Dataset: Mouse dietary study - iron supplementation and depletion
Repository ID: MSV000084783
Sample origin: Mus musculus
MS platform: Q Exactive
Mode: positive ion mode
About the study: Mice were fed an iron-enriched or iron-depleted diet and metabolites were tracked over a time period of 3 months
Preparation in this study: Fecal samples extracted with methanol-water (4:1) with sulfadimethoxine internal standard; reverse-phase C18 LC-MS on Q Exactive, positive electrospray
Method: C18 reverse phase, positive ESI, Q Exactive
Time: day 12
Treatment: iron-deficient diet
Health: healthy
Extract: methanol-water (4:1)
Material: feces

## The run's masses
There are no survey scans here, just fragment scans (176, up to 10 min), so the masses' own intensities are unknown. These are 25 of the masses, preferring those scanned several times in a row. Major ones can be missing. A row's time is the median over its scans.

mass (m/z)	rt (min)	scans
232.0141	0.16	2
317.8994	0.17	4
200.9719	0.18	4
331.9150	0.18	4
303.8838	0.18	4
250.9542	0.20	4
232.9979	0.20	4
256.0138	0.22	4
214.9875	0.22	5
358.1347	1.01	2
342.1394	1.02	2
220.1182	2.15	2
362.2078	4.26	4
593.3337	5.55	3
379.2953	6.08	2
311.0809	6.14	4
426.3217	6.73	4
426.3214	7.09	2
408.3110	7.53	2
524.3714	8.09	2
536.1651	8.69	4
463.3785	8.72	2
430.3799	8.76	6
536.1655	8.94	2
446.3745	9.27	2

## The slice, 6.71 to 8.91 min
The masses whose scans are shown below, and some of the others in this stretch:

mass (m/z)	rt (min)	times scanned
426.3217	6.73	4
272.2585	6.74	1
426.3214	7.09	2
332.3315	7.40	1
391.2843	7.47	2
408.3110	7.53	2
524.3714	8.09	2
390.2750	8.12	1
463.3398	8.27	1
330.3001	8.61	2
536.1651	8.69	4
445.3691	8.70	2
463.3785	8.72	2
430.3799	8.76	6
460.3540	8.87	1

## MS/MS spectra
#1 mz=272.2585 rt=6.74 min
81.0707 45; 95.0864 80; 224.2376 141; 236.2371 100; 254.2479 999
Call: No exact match. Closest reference: 1-(hydroxyamino)pentadecan-2-ol, CCCCCCCCCCCCCC(O)CNO ([M+H]+ 260.2584), shifted by +12.0000 (+C). (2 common, 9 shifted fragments) So [M+H]+ of C16H33NO2. The link is tentative.
Peaks:
254.2479 = C16H32NO+ loss of H2O
236.2371 = C16H30N+ loss of 2 H2O
224.2376 = C15H30N+ loss of CH4O2
95.0864 = C7H11+
81.0707 = C6H9+

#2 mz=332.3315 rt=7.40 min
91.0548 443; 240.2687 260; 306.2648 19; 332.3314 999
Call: Ion formula C23H42N+; adduct and structure open. Class: Benzene and substituted derivatives.
Peaks:
332.3314 = precursor
240.2687 = C16H34N+ loss of C7H8
91.0548 = C7H7+

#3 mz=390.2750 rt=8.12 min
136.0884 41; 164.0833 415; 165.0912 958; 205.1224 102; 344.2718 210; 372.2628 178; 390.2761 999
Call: Formula C22H35N3O3 ([M+H]+), rings plus double bonds: 7. No structure assigned.
Peaks:
390.2761 = precursor
344.2718 = C21H34N3O+ loss of CH2O2
205.1224 = C13H17O2+ loss of C9H19N3O
165.0912 = C10H13O2+
164.0833 = C10H12O2+•

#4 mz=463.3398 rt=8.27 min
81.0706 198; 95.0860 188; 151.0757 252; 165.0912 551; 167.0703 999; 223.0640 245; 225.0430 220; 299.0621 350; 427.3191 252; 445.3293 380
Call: Ion formula C28H47O5+; adduct and structure open.
Peaks:
167.0703 = C9H11O3+
165.0912 = C10H13O2+
151.0757 = C9H11O2+
95.0860 = C7H11+
81.0706 = C6H9+

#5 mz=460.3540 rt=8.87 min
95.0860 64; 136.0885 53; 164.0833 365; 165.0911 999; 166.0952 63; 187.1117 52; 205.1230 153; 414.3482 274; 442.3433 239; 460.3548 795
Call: C27H46N3O3+ fits the precursor's mass; [M+H]+ of C27H45N3O3. Structure not assigned.
Peaks:
460.3548 = precursor
442.3433 = C27H44N3O2+ loss of H2O
414.3482 = C26H44N3O+ loss of CH2O2
205.1230 = C13H17O2+
187.1117 = C13H15O+
165.0911 = C10H13O2+
95.0860 = C7H11+

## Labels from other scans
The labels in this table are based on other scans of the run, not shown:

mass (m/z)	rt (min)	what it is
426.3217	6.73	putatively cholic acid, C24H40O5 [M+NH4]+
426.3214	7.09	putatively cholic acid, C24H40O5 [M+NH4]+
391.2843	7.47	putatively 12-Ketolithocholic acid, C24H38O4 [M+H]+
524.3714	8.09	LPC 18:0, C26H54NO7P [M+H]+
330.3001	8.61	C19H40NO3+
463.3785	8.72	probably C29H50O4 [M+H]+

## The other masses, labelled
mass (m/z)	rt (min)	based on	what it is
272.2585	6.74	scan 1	probably C16H33NO2 [M+H]+
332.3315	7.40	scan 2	C23H42N+
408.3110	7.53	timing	probably [M+NH4]+ of the molecule that gives 391.2843 (putatively 12-Ketolithocholic acid)
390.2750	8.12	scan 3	probably C22H35N3O3 [M+H]+
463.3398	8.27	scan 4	C28H47O5+
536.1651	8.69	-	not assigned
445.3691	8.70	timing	probably [M+H-H2O]+ of the molecule that gives 463.3785 (C29H50O4)
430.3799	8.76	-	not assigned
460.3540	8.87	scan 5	probably C27H45N3O3 [M+H]+

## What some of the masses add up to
- At 7.47 min, 2 masses probably come from one molecule, putatively 12-Ketolithocholic acid (C24H38O4): 391.2843 [M+H]+ and 408.3110 [M+NH4]+.
- At 8.72 min, 2 masses probably come from one molecule, C29H50O4: 463.3785 [M+H]+ and 445.3691 [M+H-H2O]+.